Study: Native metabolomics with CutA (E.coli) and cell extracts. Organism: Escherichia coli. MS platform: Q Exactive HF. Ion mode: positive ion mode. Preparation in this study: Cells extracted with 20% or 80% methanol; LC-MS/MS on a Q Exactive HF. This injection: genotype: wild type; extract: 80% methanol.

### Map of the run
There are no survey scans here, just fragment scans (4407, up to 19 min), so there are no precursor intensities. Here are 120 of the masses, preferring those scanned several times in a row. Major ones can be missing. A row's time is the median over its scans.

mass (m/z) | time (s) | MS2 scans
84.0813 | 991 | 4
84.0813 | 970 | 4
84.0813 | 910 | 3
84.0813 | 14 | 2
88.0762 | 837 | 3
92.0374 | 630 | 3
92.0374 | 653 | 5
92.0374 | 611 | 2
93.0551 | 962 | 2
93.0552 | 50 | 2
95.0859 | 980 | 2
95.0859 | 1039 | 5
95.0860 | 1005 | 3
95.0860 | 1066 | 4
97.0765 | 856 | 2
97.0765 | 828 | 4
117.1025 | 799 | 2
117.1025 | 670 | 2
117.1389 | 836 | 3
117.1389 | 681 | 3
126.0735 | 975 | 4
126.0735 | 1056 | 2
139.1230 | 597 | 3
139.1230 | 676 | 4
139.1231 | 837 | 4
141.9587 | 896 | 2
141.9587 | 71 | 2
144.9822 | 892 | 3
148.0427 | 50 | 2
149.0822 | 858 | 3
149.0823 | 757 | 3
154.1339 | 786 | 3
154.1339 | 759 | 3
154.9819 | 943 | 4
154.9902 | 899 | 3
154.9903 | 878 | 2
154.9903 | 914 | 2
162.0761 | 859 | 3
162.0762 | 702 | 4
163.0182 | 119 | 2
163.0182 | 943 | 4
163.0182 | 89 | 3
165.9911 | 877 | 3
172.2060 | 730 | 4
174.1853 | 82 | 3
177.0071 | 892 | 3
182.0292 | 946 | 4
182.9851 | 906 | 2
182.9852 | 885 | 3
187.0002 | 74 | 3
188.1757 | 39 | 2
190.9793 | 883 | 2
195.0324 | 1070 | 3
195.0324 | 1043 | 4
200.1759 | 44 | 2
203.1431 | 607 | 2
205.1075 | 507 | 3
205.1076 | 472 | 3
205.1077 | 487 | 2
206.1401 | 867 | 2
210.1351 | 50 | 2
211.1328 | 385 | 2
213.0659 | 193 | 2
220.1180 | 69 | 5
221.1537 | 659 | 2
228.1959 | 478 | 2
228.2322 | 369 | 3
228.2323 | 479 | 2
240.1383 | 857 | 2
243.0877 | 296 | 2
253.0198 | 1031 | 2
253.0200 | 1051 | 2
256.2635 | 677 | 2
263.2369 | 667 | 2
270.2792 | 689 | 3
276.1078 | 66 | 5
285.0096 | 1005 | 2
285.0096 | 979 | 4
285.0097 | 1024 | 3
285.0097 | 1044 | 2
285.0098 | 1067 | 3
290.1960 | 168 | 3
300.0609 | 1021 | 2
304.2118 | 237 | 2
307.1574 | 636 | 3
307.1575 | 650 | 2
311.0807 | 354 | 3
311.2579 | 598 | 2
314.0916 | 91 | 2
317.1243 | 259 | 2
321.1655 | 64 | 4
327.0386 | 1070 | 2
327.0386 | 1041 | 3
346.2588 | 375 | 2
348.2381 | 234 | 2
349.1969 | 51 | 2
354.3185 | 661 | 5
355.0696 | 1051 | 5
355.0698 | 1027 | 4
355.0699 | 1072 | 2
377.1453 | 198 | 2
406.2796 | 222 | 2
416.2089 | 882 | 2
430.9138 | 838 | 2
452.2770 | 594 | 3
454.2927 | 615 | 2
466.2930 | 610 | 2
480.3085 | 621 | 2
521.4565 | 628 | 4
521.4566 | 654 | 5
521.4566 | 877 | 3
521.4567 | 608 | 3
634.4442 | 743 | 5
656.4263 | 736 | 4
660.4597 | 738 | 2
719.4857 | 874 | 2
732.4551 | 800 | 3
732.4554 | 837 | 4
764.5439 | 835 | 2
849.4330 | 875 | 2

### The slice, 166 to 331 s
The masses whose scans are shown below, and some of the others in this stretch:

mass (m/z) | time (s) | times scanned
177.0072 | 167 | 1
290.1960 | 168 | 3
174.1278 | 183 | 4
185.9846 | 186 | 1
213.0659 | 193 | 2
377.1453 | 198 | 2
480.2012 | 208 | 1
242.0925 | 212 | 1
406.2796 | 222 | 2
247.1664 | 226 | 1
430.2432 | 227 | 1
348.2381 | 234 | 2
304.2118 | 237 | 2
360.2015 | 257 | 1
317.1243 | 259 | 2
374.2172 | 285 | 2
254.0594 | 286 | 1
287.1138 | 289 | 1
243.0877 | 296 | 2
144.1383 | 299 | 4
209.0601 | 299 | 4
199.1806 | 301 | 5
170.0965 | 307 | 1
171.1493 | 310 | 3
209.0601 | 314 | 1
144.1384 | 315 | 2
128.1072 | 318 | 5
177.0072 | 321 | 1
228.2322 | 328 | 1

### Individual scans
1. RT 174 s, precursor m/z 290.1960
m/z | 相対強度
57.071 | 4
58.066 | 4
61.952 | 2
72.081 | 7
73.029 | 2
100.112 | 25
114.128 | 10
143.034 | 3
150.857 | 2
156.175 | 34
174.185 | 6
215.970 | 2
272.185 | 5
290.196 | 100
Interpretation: Likely formula C14H27NO5 ([M+H]+, ion C14H28NO5+).
Peak formulas, by exact mass: 57.071 C4H9+; 58.066 C3H8N+; 72.081 C4H10N+; 73.029 C3H5O2+; 100.112 C6H14N+; 114.128 C7H16N+; 143.034 C6H7O4+; 156.175 C10H22N+; 174.185 C10H24NO+; 290.196 C14H28NO5+ precursor

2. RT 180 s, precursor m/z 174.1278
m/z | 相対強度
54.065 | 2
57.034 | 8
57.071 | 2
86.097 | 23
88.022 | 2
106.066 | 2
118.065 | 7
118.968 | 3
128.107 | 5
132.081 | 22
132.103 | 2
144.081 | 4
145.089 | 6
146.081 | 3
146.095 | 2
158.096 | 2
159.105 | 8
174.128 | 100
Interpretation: The ion is C12H16N+.
Peak formulas, by exact mass: 57.071 C4H9+; 86.097 C5H12N+; 106.066 C7H8N+; 118.065 C8H8N+; 132.081 C9H10N+; 144.081 C10H10N+; 145.089 C10H11N+•; 158.096 C11H12N+; 159.105 C11H13N+•; 174.128 C12H16N+ precursor
Structure candidates for C12H15N [M+H]+, most likely first: 0.34 2,2,4-Trimethyl-1,2-dihydroquinoline, CC1=CC(C)(C)Nc2ccccc21; 0.66 none of these

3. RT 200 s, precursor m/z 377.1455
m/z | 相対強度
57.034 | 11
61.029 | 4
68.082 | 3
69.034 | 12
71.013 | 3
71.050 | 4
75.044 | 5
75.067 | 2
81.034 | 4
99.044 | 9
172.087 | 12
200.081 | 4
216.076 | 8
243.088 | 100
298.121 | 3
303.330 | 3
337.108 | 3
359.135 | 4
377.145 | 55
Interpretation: Putatively Riboflavin (C17H20N4O6, [M+H]+): Cc1cc2nc3c(=O)[nH]c(=O)nc-3n(CC(O)C(O)C(O)CO)c2cc1C. Class: Pteridines and derivatives.
Peak formulas, by exact mass: 57.034 C3H5O+; 61.029 C2H5O2+; 69.034 C4H5O+; 71.013 C3H3O2+; 71.050 C4H7O+; 75.044 C3H7O2+; 81.034 C5H5O+; 99.044 C5H7O2+; 172.087 C10H10N3+; 377.145 C17H21N4O6+ precursor

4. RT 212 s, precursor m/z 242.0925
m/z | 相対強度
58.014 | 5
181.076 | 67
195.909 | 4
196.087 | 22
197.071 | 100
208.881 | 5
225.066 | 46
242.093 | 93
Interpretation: Likely formula C13H11N3O2 ([M+H]+, ion C13H12N3O2+).
Peak formulas, by exact mass: 181.076 C12H9N2+; 196.087 C12H10N3+; 197.071 C12H9N2O+; 225.066 C13H9N2O2+; 242.093 C13H12N3O2+ precursor

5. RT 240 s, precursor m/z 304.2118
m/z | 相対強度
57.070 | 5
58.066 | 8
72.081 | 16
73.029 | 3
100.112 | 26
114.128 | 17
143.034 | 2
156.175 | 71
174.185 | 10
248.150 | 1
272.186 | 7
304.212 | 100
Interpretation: Best ion formula, uncertain: C15H30NO5+.
Peak formulas, by exact mass: 57.070 C4H9+; 58.066 C3H8N+; 72.081 C4H10N+; 73.029 C3H5O2+; 100.112 C6H14N+; 114.128 C7H16N+; 156.175 C10H22N+; 174.185 C10H24NO+; 272.186 C14H26NO4+; 304.212 C15H30NO5+ precursor

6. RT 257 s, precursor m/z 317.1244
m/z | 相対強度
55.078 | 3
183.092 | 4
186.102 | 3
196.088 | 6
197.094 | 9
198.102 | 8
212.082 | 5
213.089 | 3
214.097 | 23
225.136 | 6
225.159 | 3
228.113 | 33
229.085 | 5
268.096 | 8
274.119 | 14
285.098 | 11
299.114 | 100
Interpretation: Likely formula C15H16N4O4 ([M+H]+, ion C15H17N4O4+). Likely class: Pteridines and derivatives.
Peak formulas, by exact mass: 196.088 C12H10N3+; 198.102 C12H12N3+; 212.082 C12H10N3O+; 214.097 C12H12N3O+; 228.113 C13H14N3O+; 274.119 C14H16N3O3+; 285.098 C14H13N4O3+; 299.114 C15H15N4O3+

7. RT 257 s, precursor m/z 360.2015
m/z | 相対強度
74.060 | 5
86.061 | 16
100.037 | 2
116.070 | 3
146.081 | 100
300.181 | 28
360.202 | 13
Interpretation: The ion is C17H30NO7+.
Peak formulas, by exact mass: 74.060 C3H8NO+; 86.061 C4H8NO+; 146.081 C6H12NO3+; 300.181 C15H26NO5+; 360.202 C17H30NO7+ precursor

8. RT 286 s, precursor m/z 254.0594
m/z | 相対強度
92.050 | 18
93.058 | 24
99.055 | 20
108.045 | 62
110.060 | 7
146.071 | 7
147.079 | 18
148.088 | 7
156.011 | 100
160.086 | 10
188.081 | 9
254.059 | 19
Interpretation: Likely formula C10H11N3O3S ([M+H]+, ion C10H12N3O3S+). Likely class: Benzene and substituted derivatives.
Peak formulas, by exact mass: 92.050 C6H6N+; 93.058 C6H7N+•; 99.055 C4H7N2O+; 108.045 C6H6NO+; 110.060 C6H8NO+; 146.071 C8H8N3+; 147.079 C8H9N3+•; 148.088 C8H10N3+; 156.011 C6H6NO2S+; 160.086 C9H10N3+; 188.081 C10H10N3O+; 254.059 C10H12N3O3S+ precursor

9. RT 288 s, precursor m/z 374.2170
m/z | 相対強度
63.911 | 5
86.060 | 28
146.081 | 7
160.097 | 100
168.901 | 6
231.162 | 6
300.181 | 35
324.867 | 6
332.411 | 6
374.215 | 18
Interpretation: Ranked ion formulas (unconfirmed): C18H32NO7+, score 0.72. Under C18H32NO7+: assigned product ions: 300.181 C15H26NO5+, 160.097 C7H14NO3+. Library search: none.

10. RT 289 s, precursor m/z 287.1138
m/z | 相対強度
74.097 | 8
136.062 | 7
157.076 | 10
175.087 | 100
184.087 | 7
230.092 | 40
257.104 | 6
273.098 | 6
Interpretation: Likely formula C14H14N4O3 ([M+H]+, ion C14H15N4O3+). Likely class: Pteridines and derivatives.
Peak formulas, by exact mass: 157.076 C10H9N2+; 175.087 C10H11N2O+; 184.087 C11H10N3+; 230.092 C12H12N3O2+; 257.104 C13H13N4O2+; 273.098 C13H13N4O3+
Structure candidates for C14H14N4O3 [M+H]+, most likely first: 0.32 10-(methoxymethyl)-7,8-dimethylbenzo[g]pteridine-2,4-dione, COCn1c2nc(=O)[nH]c(=O)c-2nc2cc(C)c(C)cc21; 0.08 10-(2-hydroxyethyl)-7,8-dimethylbenzo[g]pteridine-2,4-dione, Cc1cc2nc3c(=O)[nH]c(=O)nc-3n(CCO)c2cc1C; 0.04 COCn1c(=O)nc(O)c2nc3cc(C)c(C)cc3nc21 (in silico); 0.03 Cc1cc2c(cc1C)[n+]([O-])c1c(=O)n(C)c(=O)nc-1n2C; 0.53 none of these

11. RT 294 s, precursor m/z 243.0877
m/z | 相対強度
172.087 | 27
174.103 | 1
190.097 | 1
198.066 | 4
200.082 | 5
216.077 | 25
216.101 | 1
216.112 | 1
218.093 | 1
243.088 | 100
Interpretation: Level 2: lumichrome | C12H10N4O2 | [M+H]+ | Cc1cc2nc3nc(O)nc(O)c3nc2cc1C. Belongs to Organoheterocyclic compounds > Pteridines and derivatives.
Peak formulas, by exact mass: 172.087 C10H10N3+; 198.066 C11H8N3O+; 200.082 C11H10N3O+; 216.077 C11H10N3O2+; 243.088 C12H11N4O2+ precursor

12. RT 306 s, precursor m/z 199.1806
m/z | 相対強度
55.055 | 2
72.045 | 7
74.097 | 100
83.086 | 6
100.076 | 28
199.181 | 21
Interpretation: Likely formula C11H22N2O ([M+H]+, ion C11H23N2O+). Likely class: Organic carbonic acids and derivatives.
Peak formulas, by exact mass: 72.045 C3H6NO+; 74.097 C4H12N+; 83.086 C6H11+; 100.076 C5H10NO+; 199.181 C11H23N2O+ precursor
Structure candidates for C11H22N2O [M+H]+, most likely first: 0.20 3-cyclohexyl-1,1-diethylurea, CCN(CC)C(=O)NC1CCCCC1; 0.80 none of these

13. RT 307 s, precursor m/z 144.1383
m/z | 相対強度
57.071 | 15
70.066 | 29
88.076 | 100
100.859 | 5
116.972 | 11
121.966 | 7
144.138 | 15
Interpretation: Likely formula C8H17NO ([M+H]+, ion C8H18NO+).
Peak formulas, by exact mass: 57.071 C4H9+; 70.066 C4H8N+; 88.076 C4H10NO+; 144.138 C8H18NO+ precursor

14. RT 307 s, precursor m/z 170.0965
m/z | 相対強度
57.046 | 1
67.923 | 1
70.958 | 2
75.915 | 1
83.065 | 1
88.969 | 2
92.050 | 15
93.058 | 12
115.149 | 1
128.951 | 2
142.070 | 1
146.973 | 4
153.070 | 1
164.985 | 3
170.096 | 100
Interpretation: The ion is C12H12N+. Likely class: Benzene and substituted derivatives.
Peak formulas, by exact mass: 92.050 C6H6N+; 93.058 C6H7N+•; 153.070 C12H9+; 170.096 C12H12N+ precursor

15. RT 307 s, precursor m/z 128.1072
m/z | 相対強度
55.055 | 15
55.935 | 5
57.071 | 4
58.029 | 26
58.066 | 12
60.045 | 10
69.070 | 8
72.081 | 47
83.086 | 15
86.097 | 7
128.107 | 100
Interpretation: The ion is C7H14NO+.
Peak formulas, by exact mass: 55.055 C4H7+; 57.071 C4H9+; 58.029 C2H4NO+; 58.066 C3H8N+; 60.045 C2H6NO+; 69.070 C5H9+; 72.081 C4H10N+; 83.086 C6H11+; 86.097 C5H12N+; 128.107 C7H14NO+ precursor

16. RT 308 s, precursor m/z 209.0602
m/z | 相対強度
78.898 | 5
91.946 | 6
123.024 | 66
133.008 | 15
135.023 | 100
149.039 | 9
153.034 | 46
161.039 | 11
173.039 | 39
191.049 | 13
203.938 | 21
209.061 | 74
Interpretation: The ion is best explained as C14H9O2+.

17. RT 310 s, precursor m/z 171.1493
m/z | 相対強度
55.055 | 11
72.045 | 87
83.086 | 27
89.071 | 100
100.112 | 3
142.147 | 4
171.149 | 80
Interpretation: Likely formula C9H18N2O ([M+H]+, ion C9H19N2O+).
Peak formulas, by exact mass: 55.055 C4H7+; 72.045 C3H6NO+; 83.086 C6H11+; 89.071 C3H9N2O+; 171.149 C9H19N2O+ precursor
Structure candidates for C9H18N2O [M+H]+, most likely first: 0.28 3-Cyclohexyl-1,1-dimethylurea, CN(C)C(=O)NC1CCCCC1; 0.72 none of these

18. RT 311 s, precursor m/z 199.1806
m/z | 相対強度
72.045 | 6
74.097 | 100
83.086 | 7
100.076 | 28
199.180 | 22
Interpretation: Likely formula C11H22N2O ([M+H]+, ion C11H23N2O+). Likely class: Organic carbonic acids and derivatives.
Peak formulas, by exact mass: 72.045 C3H6NO+; 74.097 C4H12N+; 83.086 C6H11+; 100.076 C5H10NO+; 199.180 C11H23N2O+ precursor
Structure candidates for C11H22N2O [M+H]+, most likely first: 0.20 3-cyclohexyl-1,1-diethylurea, CCN(CC)C(=O)NC1CCCCC1; 0.80 none of these

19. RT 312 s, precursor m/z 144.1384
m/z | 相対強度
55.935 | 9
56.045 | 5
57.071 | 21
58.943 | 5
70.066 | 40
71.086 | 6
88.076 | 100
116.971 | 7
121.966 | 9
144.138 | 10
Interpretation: Likely formula C8H17NO ([M+H]+, ion C8H18NO+).
Peak formulas, by exact mass: 57.071 C4H9+; 70.066 C4H8N+; 71.086 C5H11+; 88.076 C4H10NO+; 144.138 C8H18NO+ precursor

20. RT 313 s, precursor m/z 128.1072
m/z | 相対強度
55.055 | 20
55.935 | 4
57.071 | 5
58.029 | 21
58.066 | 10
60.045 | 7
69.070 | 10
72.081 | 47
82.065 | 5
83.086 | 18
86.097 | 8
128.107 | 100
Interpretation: The ion is C7H14NO+.
Peak formulas, by exact mass: 55.055 C4H7+; 57.071 C4H9+; 58.029 C2H4NO+; 58.066 C3H8N+; 60.045 C2H6NO+; 69.070 C5H9+; 72.081 C4H10N+; 82.065 C5H8N+; 83.086 C6H11+; 86.097 C5H12N+; 128.107 C7H14NO+ precursor

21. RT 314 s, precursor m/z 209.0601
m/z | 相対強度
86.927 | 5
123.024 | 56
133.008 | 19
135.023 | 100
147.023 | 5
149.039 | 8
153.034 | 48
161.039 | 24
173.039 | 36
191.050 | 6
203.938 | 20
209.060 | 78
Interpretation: Formula only (level 4): ion C14H9O2+; adduct uncertain.

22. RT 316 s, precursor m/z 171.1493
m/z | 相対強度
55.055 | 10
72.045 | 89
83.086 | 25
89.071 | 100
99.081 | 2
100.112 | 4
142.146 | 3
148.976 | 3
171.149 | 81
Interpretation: Likely formula C9H18N2O ([M+H]+, ion C9H19N2O+).
Peak formulas, by exact mass: 55.055 C4H7+; 72.045 C3H6NO+; 83.086 C6H11+; 89.071 C3H9N2O+; 171.149 C9H19N2O+ precursor
Structure candidates for C9H18N2O [M+H]+, most likely first: 0.28 3-Cyclohexyl-1,1-dimethylurea, CN(C)C(=O)NC1CCCCC1; 0.72 none of these

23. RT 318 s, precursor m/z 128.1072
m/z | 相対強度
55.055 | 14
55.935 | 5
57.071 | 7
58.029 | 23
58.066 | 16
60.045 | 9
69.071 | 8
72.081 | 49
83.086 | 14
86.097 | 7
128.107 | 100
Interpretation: The ion is C7H14NO+.
Peak formulas, by exact mass: 55.055 C4H7+; 57.071 C4H9+; 58.029 C2H4NO+; 58.066 C3H8N+; 60.045 C2H6NO+; 69.071 C5H9+; 72.081 C4H10N+; 83.086 C6H11+; 86.097 C5H12N+; 128.107 C7H14NO+ precursor

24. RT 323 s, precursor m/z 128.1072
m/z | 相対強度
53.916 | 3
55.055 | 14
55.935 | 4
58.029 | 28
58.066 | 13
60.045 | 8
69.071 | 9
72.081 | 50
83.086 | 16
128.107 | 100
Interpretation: The ion is C7H14NO+.
Peak formulas, by exact mass: 55.055 C4H7+; 58.029 C2H4NO+; 58.066 C3H8N+; 60.045 C2H6NO+; 69.071 C5H9+; 72.081 C4H10N+; 83.086 C6H11+; 128.107 C7H14NO+ precursor

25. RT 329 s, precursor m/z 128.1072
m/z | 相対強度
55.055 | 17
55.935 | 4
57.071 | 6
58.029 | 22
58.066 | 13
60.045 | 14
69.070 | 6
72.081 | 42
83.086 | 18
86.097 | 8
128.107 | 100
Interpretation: The ion is C7H14NO+.
Peak formulas, by exact mass: 55.055 C4H7+; 57.071 C4H9+; 58.029 C2H4NO+; 58.066 C3H8N+; 60.045 C2H6NO+; 69.070 C5H9+; 72.081 C4H10N+; 83.086 C6H11+; 86.097 C5H12N+; 128.107 C7H14NO+ precursor

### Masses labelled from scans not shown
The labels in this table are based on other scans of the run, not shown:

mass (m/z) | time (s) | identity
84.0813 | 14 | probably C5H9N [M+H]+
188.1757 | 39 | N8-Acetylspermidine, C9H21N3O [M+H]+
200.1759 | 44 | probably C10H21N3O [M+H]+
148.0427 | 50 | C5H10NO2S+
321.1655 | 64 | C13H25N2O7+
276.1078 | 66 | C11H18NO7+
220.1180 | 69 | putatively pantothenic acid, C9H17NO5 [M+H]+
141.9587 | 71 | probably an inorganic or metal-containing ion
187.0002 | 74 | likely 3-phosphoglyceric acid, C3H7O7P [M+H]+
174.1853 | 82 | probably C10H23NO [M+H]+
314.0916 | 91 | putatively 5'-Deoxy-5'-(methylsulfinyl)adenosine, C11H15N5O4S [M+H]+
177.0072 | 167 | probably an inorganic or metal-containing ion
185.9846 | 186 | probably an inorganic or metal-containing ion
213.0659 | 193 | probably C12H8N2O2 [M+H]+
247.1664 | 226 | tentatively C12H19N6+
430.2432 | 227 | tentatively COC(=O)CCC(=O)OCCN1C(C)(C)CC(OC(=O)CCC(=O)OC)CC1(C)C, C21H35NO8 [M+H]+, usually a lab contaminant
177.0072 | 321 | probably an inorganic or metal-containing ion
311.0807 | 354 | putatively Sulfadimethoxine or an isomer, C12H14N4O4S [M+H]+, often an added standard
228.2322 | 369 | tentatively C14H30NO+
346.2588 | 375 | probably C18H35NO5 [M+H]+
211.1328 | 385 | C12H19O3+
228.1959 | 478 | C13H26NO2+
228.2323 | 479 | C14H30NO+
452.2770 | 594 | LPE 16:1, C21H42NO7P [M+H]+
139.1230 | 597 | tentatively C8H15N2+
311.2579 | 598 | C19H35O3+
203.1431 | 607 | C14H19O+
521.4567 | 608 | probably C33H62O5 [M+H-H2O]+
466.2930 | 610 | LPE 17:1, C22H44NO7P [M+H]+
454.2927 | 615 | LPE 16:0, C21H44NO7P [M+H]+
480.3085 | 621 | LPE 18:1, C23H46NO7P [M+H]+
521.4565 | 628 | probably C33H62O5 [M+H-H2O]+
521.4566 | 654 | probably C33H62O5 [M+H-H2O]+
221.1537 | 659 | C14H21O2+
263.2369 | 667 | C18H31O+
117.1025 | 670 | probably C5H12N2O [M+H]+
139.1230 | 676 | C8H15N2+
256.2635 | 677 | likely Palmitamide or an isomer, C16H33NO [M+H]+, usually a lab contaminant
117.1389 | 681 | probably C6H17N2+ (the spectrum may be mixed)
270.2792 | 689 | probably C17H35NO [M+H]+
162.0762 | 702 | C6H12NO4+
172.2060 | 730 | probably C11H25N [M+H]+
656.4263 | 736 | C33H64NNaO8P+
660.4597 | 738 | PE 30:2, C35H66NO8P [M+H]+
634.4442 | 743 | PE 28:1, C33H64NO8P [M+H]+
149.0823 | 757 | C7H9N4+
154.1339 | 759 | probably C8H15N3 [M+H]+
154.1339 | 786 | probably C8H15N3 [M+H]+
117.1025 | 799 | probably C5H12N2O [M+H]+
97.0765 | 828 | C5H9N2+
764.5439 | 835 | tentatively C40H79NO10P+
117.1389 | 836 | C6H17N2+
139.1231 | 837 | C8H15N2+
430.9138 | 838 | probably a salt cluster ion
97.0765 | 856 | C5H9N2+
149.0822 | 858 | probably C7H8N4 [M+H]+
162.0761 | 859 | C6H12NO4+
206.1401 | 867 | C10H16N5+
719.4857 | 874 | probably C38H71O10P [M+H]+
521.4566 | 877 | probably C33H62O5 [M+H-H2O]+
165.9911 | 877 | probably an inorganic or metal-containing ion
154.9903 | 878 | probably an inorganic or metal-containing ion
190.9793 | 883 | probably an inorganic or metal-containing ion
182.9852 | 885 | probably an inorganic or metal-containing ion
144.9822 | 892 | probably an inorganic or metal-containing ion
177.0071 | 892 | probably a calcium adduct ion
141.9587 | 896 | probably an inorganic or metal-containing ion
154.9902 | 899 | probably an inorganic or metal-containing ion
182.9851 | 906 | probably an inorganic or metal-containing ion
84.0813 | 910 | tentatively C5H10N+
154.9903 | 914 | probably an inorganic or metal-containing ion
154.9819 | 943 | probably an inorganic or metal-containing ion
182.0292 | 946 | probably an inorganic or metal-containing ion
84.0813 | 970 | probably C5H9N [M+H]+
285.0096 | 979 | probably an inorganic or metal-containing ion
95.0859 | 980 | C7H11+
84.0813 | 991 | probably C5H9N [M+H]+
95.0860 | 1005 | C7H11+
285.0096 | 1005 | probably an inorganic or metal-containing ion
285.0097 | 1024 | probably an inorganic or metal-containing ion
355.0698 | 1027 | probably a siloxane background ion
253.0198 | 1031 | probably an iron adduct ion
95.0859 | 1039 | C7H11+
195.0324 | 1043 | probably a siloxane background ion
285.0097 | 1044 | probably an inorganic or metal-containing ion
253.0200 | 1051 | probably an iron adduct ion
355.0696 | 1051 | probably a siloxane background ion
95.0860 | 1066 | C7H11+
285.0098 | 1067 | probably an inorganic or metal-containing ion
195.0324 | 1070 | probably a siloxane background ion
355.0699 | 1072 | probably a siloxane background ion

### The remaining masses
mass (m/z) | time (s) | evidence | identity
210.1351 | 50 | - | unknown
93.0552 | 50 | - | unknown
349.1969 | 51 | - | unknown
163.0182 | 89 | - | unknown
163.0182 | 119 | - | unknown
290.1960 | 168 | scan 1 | probably C14H27NO5 [M+H]+
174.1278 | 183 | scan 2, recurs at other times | C12H16N+ (perhaps background, or a peak's tail)
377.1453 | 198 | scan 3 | putatively Riboflavin, C17H20N4O6 [M+H]+
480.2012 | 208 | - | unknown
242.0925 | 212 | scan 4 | probably C13H11N3O2 [M+H]+
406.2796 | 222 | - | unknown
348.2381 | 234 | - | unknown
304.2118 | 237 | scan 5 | tentatively C15H30NO5+
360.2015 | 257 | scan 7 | C17H30NO7+
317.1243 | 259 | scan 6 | probably C15H16N4O4 [M+H]+
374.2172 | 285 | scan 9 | unknown
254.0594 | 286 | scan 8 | probably C10H11N3O3S [M+H]+
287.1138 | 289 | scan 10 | probably C14H14N4O3 [M+H]+
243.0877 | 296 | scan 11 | putatively lumichrome, C12H10N4O2 [M+H]+
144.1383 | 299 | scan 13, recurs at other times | probably C8H17NO [M+H]+ (perhaps background, or a peak's tail)
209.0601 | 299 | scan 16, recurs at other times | C14H9O2+ (perhaps background, or a peak's tail)
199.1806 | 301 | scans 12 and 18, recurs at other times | probably C11H22N2O [M+H]+ (perhaps background, or a peak's tail)
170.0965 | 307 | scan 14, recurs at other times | C12H12N+ (perhaps background, or a peak's tail)
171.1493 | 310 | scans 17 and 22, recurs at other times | probably C9H18N2O [M+H]+ (perhaps background, or a peak's tail)
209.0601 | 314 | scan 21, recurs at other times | C14H9O2+ (perhaps background, or a peak's tail)
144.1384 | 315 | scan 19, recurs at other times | probably C8H17NO [M+H]+ (perhaps background, or a peak's tail)
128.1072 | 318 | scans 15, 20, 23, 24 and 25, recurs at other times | C7H14NO+ (perhaps background, or a peak's tail)
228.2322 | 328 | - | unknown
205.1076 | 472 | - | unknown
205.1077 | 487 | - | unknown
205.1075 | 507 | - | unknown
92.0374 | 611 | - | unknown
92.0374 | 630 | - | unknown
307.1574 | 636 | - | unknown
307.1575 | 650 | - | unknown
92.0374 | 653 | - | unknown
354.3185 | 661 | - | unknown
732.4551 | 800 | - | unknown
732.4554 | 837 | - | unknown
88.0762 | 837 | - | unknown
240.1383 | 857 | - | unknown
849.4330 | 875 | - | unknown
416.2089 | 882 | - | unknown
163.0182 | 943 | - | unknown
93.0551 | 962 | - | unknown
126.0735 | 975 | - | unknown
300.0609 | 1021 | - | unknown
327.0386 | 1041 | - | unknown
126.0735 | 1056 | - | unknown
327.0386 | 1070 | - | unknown